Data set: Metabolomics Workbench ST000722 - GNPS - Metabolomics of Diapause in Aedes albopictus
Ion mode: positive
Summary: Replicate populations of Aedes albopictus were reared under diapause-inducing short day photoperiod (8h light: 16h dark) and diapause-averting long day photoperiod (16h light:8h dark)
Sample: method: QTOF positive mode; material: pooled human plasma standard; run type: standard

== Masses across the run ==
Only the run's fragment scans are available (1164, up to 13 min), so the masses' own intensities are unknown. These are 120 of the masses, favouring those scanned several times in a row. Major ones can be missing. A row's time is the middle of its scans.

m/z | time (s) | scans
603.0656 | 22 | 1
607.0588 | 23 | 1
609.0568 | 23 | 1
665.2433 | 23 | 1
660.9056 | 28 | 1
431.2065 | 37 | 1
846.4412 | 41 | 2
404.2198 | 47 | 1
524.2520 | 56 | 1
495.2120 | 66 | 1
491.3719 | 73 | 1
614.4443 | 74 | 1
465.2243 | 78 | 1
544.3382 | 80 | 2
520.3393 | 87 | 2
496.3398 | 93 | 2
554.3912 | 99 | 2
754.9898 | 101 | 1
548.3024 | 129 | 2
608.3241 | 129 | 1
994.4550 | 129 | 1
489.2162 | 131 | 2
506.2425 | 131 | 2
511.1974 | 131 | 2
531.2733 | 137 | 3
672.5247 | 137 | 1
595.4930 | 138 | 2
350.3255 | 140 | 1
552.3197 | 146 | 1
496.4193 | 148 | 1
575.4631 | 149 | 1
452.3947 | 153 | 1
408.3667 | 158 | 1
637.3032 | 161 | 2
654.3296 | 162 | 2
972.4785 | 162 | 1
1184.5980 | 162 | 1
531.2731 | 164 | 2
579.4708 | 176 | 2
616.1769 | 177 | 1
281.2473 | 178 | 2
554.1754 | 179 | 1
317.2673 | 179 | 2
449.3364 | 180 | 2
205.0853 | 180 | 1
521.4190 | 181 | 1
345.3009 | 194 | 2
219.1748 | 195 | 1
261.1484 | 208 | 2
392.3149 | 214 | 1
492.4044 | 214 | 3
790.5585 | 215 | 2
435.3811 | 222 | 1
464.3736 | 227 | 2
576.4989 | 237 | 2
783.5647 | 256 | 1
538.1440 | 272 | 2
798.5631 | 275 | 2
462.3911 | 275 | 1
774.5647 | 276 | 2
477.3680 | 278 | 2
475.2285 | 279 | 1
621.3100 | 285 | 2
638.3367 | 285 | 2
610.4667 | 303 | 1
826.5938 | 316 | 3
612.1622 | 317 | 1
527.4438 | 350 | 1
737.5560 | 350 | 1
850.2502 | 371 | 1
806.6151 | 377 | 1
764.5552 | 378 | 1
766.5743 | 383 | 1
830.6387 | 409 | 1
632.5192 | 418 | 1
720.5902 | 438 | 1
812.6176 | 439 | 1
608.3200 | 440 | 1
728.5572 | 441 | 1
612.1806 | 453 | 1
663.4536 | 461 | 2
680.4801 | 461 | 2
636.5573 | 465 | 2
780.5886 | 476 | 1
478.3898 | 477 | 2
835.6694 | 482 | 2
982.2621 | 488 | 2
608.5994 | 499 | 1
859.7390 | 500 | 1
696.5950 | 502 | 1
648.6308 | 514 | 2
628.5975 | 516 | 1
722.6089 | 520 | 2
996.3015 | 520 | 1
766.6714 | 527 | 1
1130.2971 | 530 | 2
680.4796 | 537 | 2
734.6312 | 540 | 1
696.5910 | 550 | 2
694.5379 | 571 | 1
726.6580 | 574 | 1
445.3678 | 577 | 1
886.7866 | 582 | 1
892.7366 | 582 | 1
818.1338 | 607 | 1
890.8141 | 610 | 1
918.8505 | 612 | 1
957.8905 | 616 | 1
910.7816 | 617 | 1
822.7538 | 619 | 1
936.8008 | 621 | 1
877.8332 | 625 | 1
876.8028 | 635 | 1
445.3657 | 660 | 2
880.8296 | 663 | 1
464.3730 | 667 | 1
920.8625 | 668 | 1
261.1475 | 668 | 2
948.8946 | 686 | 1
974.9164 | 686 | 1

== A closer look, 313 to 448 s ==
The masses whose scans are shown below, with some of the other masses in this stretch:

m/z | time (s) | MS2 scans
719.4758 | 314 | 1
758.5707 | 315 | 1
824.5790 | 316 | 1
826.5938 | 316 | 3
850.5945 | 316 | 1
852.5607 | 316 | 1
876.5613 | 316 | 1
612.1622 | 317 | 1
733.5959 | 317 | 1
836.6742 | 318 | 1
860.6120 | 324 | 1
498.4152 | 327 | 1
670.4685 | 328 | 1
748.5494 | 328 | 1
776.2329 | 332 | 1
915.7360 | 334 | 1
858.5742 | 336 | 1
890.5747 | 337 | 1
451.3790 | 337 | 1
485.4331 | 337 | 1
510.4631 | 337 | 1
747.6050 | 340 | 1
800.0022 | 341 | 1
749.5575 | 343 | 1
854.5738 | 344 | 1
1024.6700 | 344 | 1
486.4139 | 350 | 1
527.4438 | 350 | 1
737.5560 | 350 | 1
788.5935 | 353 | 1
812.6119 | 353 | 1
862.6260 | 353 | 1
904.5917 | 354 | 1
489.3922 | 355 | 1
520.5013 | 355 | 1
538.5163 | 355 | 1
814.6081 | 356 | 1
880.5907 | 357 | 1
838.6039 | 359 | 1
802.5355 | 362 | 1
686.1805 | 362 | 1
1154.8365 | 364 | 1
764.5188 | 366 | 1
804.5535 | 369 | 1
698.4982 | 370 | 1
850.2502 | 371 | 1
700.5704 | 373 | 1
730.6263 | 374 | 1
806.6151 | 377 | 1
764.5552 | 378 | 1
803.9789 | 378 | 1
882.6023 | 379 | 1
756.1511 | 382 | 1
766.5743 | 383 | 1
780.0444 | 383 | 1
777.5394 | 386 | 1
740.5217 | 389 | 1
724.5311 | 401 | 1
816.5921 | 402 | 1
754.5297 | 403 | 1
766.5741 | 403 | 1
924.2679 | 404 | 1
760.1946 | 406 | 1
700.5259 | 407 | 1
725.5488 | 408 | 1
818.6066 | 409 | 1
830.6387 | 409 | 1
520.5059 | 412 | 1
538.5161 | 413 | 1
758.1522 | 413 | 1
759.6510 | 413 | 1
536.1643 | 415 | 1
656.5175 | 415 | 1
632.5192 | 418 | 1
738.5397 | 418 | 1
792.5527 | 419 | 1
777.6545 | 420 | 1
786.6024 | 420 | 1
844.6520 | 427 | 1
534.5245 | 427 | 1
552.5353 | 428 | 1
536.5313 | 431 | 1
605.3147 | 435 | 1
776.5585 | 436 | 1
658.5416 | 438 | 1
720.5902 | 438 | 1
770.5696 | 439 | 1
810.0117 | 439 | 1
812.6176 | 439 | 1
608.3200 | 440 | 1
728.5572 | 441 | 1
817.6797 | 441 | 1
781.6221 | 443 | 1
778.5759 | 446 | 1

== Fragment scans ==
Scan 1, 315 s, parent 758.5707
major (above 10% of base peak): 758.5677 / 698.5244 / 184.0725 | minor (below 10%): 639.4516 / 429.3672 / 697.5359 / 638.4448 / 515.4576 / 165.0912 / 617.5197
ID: Fragments are those of a phosphatidylcholine. Mass fits PC 34:2, C42H80NO8P, as [M+H]+.
Peak formulas, by exact mass: 758.5677 = precursor | 698.5244 = C40H75O7P+• | 515.4576 = C31H64O3P+ | 184.0725 = C5H15NO4P+

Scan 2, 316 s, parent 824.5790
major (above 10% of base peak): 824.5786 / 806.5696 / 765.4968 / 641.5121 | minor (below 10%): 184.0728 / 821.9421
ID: A weak lead: PC 38:5;O, C46H82NO9P, [M+H]+.
Peak formulas, by exact mass: 824.5786 = precursor | 806.5696 = C46H81NO8P+ (loss of H2O) | 184.0728 = C5H15NO4P+

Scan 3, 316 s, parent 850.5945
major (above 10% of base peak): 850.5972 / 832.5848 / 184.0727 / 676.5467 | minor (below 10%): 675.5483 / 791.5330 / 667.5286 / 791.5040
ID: Probably PC 40:6;O, C48H84NO9P, as [M+H]+. A better scan would help confirm this.
Peak formulas, by exact mass: 850.5972 = precursor | 832.5848 = C48H83NO8P+ (loss of H2O) | 675.5483 = C42H76O4P+ | 184.0727 = C5H15NO4P+

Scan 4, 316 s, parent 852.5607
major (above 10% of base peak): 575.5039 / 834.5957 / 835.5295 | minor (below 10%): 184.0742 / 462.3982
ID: Fragments are those of a phosphatidylinositol. Mass fits PI 34:2, C43H79O13P, as [M+NH4]+. Only the total of carbons and double bonds is known.
Peak formulas, by exact mass: 835.5295 = C43H80O13P+ (loss of NH3) | 575.5039 = C37H67O4+

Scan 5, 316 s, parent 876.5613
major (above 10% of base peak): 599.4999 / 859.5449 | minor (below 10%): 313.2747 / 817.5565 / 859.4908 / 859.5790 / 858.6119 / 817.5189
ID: Fragments are those of a phosphatidylinositol. Mass fits PI 36:4, C45H79O13P, as [M+NH4]+.

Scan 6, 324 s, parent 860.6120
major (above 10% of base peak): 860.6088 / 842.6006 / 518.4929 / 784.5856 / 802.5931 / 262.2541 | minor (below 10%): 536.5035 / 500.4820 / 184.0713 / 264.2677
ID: A weak lead: Hex2Cer 34:2;O2, C46H85NO13, [M+H]+.
Peak formulas, by exact mass: 860.6088 = precursor | 842.6006 = C46H84NO12+ (loss of H2O) | 536.5035 = C34H66NO3+ | 518.4929 = C34H64NO2+ | 500.4820 = C34H62NO+ | 262.2541 = C18H32N+

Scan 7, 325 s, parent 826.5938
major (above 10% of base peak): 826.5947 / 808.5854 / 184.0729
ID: Probably PC 38:4;O, C46H84NO9P, as [M+H]+.
Peak formulas, by exact mass: 826.5947 = precursor | 808.5854 = C46H83NO8P+ (loss of H2O) | 184.0729 = C5H15NO4P+

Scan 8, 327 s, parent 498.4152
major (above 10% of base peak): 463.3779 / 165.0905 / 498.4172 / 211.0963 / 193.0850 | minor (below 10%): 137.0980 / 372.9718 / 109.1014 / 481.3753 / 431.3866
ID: Composition C29H56NO5+; not identified further.
Peak formulas, by exact mass: 498.4172 = precursor | 463.3779 = C29H51O4+ (loss of H2O + NH3) | 211.0963 = C11H15O4+ | 193.0850 = C11H13O3+ | 165.0905 = C10H13O2+

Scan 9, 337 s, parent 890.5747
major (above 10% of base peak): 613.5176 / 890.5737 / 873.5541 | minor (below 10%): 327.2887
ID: Likely formula C46H81O13P ([M+NH4]+, ion C46H85NO13P+). Likely class: Glycerophospholipids.
Peak formulas, by exact mass: 890.5737 = precursor | 613.5176 = C40H69O4+

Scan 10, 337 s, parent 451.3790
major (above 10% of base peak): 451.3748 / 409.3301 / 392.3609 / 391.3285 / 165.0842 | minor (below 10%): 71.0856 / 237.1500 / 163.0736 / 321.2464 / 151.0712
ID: By mass alone: 71.0856 C5H11+. No formula scored well. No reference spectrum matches.

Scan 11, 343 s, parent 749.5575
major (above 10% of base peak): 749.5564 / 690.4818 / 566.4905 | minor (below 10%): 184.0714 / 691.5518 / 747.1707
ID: Likely formula C41H79N2O6P ([M+Na]+, ion C41H79N2NaO6P+). Likely class: Sphingolipids.
Peak formulas, by exact mass: 749.5564 = precursor | 690.4818 = C38H70NNaO6P+ (loss of C3H9N)

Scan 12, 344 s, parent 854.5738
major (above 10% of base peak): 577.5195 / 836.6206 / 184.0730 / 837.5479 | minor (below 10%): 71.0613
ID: Lipid: PI 34:1 (C43H81O13P, [M+NH4]+).
Peak formulas, by exact mass: 837.5479 = C43H82O13P+ (loss of NH3) | 577.5195 = C37H69O4+

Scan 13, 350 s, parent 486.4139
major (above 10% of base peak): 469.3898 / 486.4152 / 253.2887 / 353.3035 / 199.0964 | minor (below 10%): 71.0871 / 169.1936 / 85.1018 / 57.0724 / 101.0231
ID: Likely formula C28H52O5 ([M+NH4]+, ion C28H56NO5+).
Peak formulas, by exact mass: 486.4152 = precursor | 469.3898 = C28H53O5+ (loss of NH3) | 353.3035 = C22H41O3+ | 253.2887 = C18H37+ | 199.0964 = C10H15O4+ | 101.0231 = C4H5O3+ | 85.1018 = C6H13+

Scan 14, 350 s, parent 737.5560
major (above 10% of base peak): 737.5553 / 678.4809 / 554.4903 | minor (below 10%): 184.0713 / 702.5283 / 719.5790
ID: Likely formula C40H79N2O6P ([M+Na]+, ion C40H79N2NaO6P+).
Peak formulas, by exact mass: 737.5553 = precursor | 678.4809 = C37H70NNaO6P+ (loss of C3H9N)

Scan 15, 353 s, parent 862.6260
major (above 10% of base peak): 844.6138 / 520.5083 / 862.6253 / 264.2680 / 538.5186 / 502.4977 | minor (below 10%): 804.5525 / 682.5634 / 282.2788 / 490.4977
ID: A weak lead: Hex2Cer 34:1;O2, C46H87NO13, [M+H]+.
Peak formulas, by exact mass: 862.6253 = precursor | 844.6138 = C46H86NO12+ (loss of H2O) | 682.5634 = C40H76NO7+ | 538.5186 = C34H68NO3+ | 520.5083 = C34H66NO2+ | 502.4977 = C34H64NO+ | 264.2680 = C18H34N+

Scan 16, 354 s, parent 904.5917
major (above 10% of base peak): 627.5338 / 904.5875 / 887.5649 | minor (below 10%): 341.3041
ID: Likely formula C47H83O13P ([M+NH4]+, ion C47H87NO13P+). Likely class: Glycerophospholipids.
Peak formulas, by exact mass: 904.5875 = precursor | 887.5649 = C47H84O13P+ (loss of NH3) | 627.5338 = C41H71O4+ | 341.3041 = C21H41O3+

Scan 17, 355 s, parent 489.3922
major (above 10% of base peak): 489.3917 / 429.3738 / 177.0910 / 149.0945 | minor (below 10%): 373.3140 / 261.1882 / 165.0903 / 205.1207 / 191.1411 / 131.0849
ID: By mass alone: 131.0849 C10H11+. No formula scored well. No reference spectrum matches.

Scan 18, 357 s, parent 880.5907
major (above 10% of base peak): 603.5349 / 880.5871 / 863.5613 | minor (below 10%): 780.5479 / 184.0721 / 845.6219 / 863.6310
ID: Level 3: PI 36:2 | C45H83O13P | [M+NH4]+.
Peak formulas, by exact mass: 880.5871 = precursor | 863.5613 = C45H84O13P+ (loss of NH3) | 603.5349 = C39H71O4+

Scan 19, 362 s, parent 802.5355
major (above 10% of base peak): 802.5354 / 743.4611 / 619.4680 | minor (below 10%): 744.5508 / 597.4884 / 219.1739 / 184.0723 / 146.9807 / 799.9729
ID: Probably PC 36:5, C44H78NO8P, as [M+Na]+.
Peak formulas, by exact mass: 802.5354 = precursor | 743.4611 = C41H69NaO8P+ (loss of C3H9N) | 597.4884 = C39H65O4+ | 219.1739 = C15H23O+ | 146.9807 = C2H5NaO4P+

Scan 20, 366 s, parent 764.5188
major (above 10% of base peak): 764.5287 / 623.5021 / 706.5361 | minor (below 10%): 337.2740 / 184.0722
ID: Precursor ion composition C43H75NO8P+; no structure assigned.
Peak formulas, by exact mass: 764.5287 = precursor | 623.5021 = C41H67O4+ | 337.2740 = C21H37O3+

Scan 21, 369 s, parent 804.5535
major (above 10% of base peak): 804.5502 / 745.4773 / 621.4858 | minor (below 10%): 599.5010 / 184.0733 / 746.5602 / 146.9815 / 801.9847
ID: Likely formula C44H80NO8P ([M+Na]+, ion C44H80NNaO8P+). Likely class: Glycerophospholipids.
Peak formulas, by exact mass: 804.5502 = precursor | 745.4773 = C41H71NaO8P+ (loss of C3H9N) | 146.9815 = C2H5NaO4P+

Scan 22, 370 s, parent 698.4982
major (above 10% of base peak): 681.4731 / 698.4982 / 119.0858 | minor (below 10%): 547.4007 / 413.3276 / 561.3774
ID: Best ion formula, uncertain: C42H68NO7+.
Peak formulas, by exact mass: 698.4982 = precursor | 681.4731 = C42H65O7+ (loss of NH3) | 547.4007 = C33H55O6+ | 119.0858 = C9H11+

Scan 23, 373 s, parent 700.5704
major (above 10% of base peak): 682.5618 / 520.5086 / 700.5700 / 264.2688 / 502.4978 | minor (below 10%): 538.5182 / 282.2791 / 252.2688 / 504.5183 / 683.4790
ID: The fragments point to hexosylceramide: HexCer 18:1;O2/16:0, C40H77NO8, [M+H]+.
Peak formulas, by exact mass: 700.5700 = precursor | 682.5618 = C40H76NO7+ (loss of H2O) | 538.5182 = C34H68NO3+ | 520.5086 = C34H66NO2+ | 502.4978 = C34H64NO+ | 282.2791 = C18H36NO+ | 264.2688 = C18H34N+

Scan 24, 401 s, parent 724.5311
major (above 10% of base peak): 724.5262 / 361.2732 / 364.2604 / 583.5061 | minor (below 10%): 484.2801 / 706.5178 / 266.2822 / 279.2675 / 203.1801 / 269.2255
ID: A weak lead: PE O-36:5, C41H74NO7P, [M+H]+.
Peak formulas, by exact mass: 724.5262 = precursor | 706.5178 = C41H73NO6P+ (loss of H2O) | 583.5061 = C39H67O3+ | 484.2801 = C25H43NO6P+ | 364.2604 = C18H39NO4P+ | 361.2732 = C23H37O3+ | 279.2675 = C19H35O+ | 203.1801 = C15H23+

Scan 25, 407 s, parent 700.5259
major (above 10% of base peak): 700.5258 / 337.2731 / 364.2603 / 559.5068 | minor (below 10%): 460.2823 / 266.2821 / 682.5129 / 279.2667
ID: A weak lead: PE O-34:3, C39H74NO7P, [M+H]+.
Peak formulas, by exact mass: 700.5258 = precursor | 559.5068 = C37H67O3+ | 460.2823 = C23H43NO6P+ | 364.2603 = C18H39NO4P+ | 337.2731 = C21H37O3+

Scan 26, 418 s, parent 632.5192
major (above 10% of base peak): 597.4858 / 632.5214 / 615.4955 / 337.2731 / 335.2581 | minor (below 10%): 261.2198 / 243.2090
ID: Candidate ion formulas, none certain: C34H70N3O7+ 0.34. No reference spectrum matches.

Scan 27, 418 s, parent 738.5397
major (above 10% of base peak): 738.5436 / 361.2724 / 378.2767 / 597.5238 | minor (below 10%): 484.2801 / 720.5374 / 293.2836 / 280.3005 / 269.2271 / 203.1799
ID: Likely formula C42H76NO7P ([M+H]+, ion C42H77NO7P+). Likely class: Glycerophospholipids.
Peak formulas, by exact mass: 738.5436 = precursor | 597.5238 = C40H69O3+ | 484.2801 = C25H43NO6P+ | 378.2767 = C19H41NO4P+ | 361.2724 = C23H37O3+ | 293.2836 = C20H37O+ | 280.3005 = C19H38N+

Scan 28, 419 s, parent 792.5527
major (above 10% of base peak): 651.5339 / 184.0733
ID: Composition C45H79NO8P+; not identified further. Likely class: Glycerophospholipids.
Peak formulas, by exact mass: 651.5339 = C43H71O4+ | 184.0733 = C5H15NO4P+

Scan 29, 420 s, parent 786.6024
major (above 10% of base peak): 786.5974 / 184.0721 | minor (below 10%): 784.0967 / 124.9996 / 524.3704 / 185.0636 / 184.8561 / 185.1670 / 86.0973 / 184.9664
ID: Lipid: PC 36:2 (C44H84NO8P, [M+H]+). Only the total of carbons and double bonds is known.
Peak formulas, by exact mass: 786.5974 = precursor | 524.3704 = C26H55NO7P+ | 124.9996 = C2H6O4P+ | 86.0973 = C5H12N+

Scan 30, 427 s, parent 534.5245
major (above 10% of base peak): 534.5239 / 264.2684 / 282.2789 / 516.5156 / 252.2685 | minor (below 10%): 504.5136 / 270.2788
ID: Composition C35H68NO2+; not identified further. Likely class: Sphingolipids.
Peak formulas, by exact mass: 534.5239 = precursor | 516.5156 = C35H66NO+ (loss of H2O) | 504.5136 = C34H66NO+ (loss of CH2O) | 282.2789 = C18H36NO+ | 264.2684 = C18H34N+ | 252.2685 = C17H34N+

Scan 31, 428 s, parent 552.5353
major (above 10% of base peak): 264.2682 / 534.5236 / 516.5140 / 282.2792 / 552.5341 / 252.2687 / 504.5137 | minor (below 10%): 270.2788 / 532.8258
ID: [M+H]+ of Cer 18:1;O2/17:0, C35H69NO3 (rule-based lipid annotation).
Peak formulas, by exact mass: 552.5341 = precursor | 534.5236 = C35H68NO2+ (loss of H2O) | 516.5140 = C35H66NO+ (loss of 2 H2O) | 504.5137 = C34H66NO+ (loss of CH4O2) | 282.2792 = C18H36NO+ | 270.2788 = C17H36NO+ | 264.2682 = C18H34N+ | 252.2687 = C17H34N+

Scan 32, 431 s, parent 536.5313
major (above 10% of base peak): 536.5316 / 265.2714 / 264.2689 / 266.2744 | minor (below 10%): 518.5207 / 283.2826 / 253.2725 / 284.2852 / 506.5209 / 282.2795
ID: Best ion formula, uncertain: C35H68NO2+. The selected precursor is its M+2 isotope peak.

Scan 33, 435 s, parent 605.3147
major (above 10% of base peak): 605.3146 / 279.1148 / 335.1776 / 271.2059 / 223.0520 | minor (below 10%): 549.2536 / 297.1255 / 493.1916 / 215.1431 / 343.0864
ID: Formula C33H50O6P2, ion [M+H]+. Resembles Bis (2,4-di-tert-butylphenyl) pentaerythritol diphosphite (CC(C)(C)c1ccc(OP2OCC3(CO2)COP(Oc2ccc(C(C)(C)C)cc2C(C)(C)C)OC3)c(C(C)(C)C)c1) but not peak for peak; possibly an isomer.
Peak formulas, by exact mass: 605.3146 = precursor | 335.1776 = C19H28O3P+ | 279.1148 = C15H20O3P+ | 271.2059 = C19H27O+ | 223.0520 = C11H12O3P+ | 215.1431 = C15H19O+

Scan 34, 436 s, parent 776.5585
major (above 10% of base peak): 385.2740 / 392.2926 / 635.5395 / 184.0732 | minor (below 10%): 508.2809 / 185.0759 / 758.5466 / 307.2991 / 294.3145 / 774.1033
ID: Composition C45H79NO7P+; not identified further. Likely class: Glycerophospholipids.
Peak formulas, by exact mass: 758.5466 = C45H77NO6P+ (loss of H2O) | 635.5395 = C43H71O3+ | 508.2809 = C27H43NO6P+ | 385.2740 = C25H37O3+ | 307.2991 = C21H39O+ | 184.0732 = C5H15NO4P+

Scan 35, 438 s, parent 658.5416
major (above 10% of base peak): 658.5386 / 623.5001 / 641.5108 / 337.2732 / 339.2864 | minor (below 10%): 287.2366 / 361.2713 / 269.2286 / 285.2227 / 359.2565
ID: Fragments are those of a diacylglycerol. Mass fits DG 18:2_20:4, C41H68O5, as [M+NH4]+.
Peak formulas, by exact mass: 658.5386 = precursor | 641.5108 = C41H69O5+ (loss of NH3) | 623.5001 = C41H67O4+ (loss of H2O + NH3) | 359.2565 = C23H35O3+ | 337.2732 = C21H37O3+ | 287.2366 = C20H31O+

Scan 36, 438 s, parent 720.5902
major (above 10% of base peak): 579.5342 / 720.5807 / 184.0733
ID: Candidate ion formulas, none certain: C40H83NO7P+ 0.71; C47H78NO4+ 0.24. If right, neutral C40H82NO7P, [M+H]+. Under C40H83NO7P+: assigned ions: 579.5342 C37H71O4+, 184.0733 C5H15NO4P+. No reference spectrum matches.

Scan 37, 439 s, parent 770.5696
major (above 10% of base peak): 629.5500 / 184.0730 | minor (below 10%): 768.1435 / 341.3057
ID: Composition C43H81NO8P+; not identified further. Likely class: Glycerophospholipids.
Peak formulas, by exact mass: 629.5500 = C41H73O4+ | 184.0730 = C5H15NO4P+

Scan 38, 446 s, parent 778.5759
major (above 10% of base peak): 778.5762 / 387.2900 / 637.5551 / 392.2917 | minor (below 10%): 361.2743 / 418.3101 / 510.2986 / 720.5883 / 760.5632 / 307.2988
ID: A weak lead: PE O-40:6, C45H80NO7P, [M+H]+.
Peak formulas, by exact mass: 778.5762 = precursor | 760.5632 = C45H79NO6P+ (loss of H2O) | 637.5551 = C43H73O3+ | 510.2986 = C27H45NO6P+ | 418.3101 = C29H40NO+ | 392.2917 = C20H43NO4P+ | 387.2900 = C25H39O3+ | 361.2743 = C23H37O3+

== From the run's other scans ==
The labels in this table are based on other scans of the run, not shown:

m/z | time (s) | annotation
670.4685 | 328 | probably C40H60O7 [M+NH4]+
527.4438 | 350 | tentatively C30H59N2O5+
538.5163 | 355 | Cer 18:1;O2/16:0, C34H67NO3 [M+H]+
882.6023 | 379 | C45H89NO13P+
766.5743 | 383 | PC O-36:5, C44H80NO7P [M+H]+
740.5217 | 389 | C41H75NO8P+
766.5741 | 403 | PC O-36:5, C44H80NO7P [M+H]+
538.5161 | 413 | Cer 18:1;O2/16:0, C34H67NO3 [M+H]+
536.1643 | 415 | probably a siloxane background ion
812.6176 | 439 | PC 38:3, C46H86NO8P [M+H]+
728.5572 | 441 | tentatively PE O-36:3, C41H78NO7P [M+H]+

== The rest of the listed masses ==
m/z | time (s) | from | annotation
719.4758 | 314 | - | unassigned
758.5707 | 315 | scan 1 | PC 34:2, C42H80NO8P [M+H]+
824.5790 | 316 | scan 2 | tentatively PC 38:5;O, C46H82NO9P [M+H]+
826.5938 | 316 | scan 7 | likely PC 38:4;O, C46H84NO9P [M+H]+
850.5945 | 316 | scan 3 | likely PC 40:6;O, C48H84NO9P [M+H]+
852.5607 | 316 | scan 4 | PI 34:2, C43H79O13P [M+NH4]+
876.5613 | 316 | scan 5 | PI 36:4, C45H79O13P [M+NH4]+
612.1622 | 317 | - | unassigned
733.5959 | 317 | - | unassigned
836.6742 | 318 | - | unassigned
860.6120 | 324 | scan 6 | tentatively Hex2Cer 34:2;O2, C46H85NO13 [M+H]+
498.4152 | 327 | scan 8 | C29H56NO5+
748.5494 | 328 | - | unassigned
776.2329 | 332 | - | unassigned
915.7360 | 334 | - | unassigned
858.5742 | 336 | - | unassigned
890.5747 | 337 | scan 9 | probably C46H81O13P [M+NH4]+
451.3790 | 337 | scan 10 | unassigned
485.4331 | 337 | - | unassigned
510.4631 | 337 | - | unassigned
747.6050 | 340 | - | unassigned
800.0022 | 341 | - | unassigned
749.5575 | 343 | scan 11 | probably C41H79N2O6P [M+Na]+
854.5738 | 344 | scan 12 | PI 34:1, C43H81O13P [M+NH4]+
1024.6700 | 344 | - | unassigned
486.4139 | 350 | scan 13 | probably C28H52O5 [M+NH4]+
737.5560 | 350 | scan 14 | probably C40H79N2O6P [M+Na]+
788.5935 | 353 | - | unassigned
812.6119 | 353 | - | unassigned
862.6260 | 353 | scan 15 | tentatively Hex2Cer 34:1;O2, C46H87NO13 [M+H]+
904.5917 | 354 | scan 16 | probably C47H83O13P [M+NH4]+
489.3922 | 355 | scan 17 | unassigned
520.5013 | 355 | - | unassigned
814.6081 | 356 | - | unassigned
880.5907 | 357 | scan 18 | PI 36:2, C45H83O13P [M+NH4]+
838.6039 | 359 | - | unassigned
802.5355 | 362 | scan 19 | likely PC 36:5, C44H78NO8P [M+Na]+
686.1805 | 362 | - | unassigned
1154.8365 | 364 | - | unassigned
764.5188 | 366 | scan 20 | C43H75NO8P+
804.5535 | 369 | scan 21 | probably C44H80NO8P [M+Na]+
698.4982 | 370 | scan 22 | tentatively C42H68NO7+
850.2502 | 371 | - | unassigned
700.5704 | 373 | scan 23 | HexCer 18:1;O2/16:0, C40H77NO8 [M+H]+
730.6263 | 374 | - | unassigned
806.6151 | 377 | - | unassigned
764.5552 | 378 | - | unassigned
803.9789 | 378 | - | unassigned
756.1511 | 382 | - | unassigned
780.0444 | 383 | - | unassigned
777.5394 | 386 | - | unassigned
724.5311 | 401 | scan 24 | tentatively PE O-36:5, C41H74NO7P [M+H]+
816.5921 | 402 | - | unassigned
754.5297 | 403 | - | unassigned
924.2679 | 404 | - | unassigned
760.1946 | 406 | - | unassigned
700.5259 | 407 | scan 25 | tentatively PE O-34:3, C39H74NO7P [M+H]+
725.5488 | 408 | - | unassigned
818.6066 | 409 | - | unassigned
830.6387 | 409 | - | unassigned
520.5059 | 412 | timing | probably [M+H-H2O]+ of the molecule that gives 538.5161 (Cer 18:1;O2/16:0)
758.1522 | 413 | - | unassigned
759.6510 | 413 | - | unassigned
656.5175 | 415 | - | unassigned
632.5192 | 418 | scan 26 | unassigned
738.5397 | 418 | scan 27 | probably C42H76NO7P [M+H]+
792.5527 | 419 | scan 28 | C45H79NO8P+
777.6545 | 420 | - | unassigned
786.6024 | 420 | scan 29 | PC 36:2, C44H84NO8P [M+H]+
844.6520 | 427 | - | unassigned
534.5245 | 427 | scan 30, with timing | probably [M+H-H2O]+ of the molecule that gives 552.5353 (Cer 18:1;O2/17:0)
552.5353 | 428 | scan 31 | Cer 18:1;O2/17:0, C35H69NO3 [M+H]+
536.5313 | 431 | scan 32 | perhaps an isotope peak of C35H68NO2+
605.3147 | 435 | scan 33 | tentatively Bis (2,4-di-tert-butylphenyl) pentaerythritol diphosphite or an isomer, C33H50O6P2 [M+H]+, usually a lab contaminant
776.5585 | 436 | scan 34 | C45H79NO7P+
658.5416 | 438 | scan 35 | DG 18:2_20:4, C41H68O5 [M+NH4]+
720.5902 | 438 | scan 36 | unassigned
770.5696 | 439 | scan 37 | C43H81NO8P+
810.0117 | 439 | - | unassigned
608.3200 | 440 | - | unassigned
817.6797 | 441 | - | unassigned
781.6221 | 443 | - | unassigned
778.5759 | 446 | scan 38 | tentatively PE O-40:6, C45H80NO7P [M+H]+

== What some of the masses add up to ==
- At 413 s, 2 masses probably come from one molecule, Cer 18:1;O2/16:0 (C34H67NO3): 538.5161 [M+H]+ and 520.5059 [M+H-H2O]+.
- At 428 s, 2 masses probably come from one molecule, Cer 18:1;O2/17:0 (C35H69NO3): 552.5353 [M+H]+ and 534.5245 [M+H-H2O]+.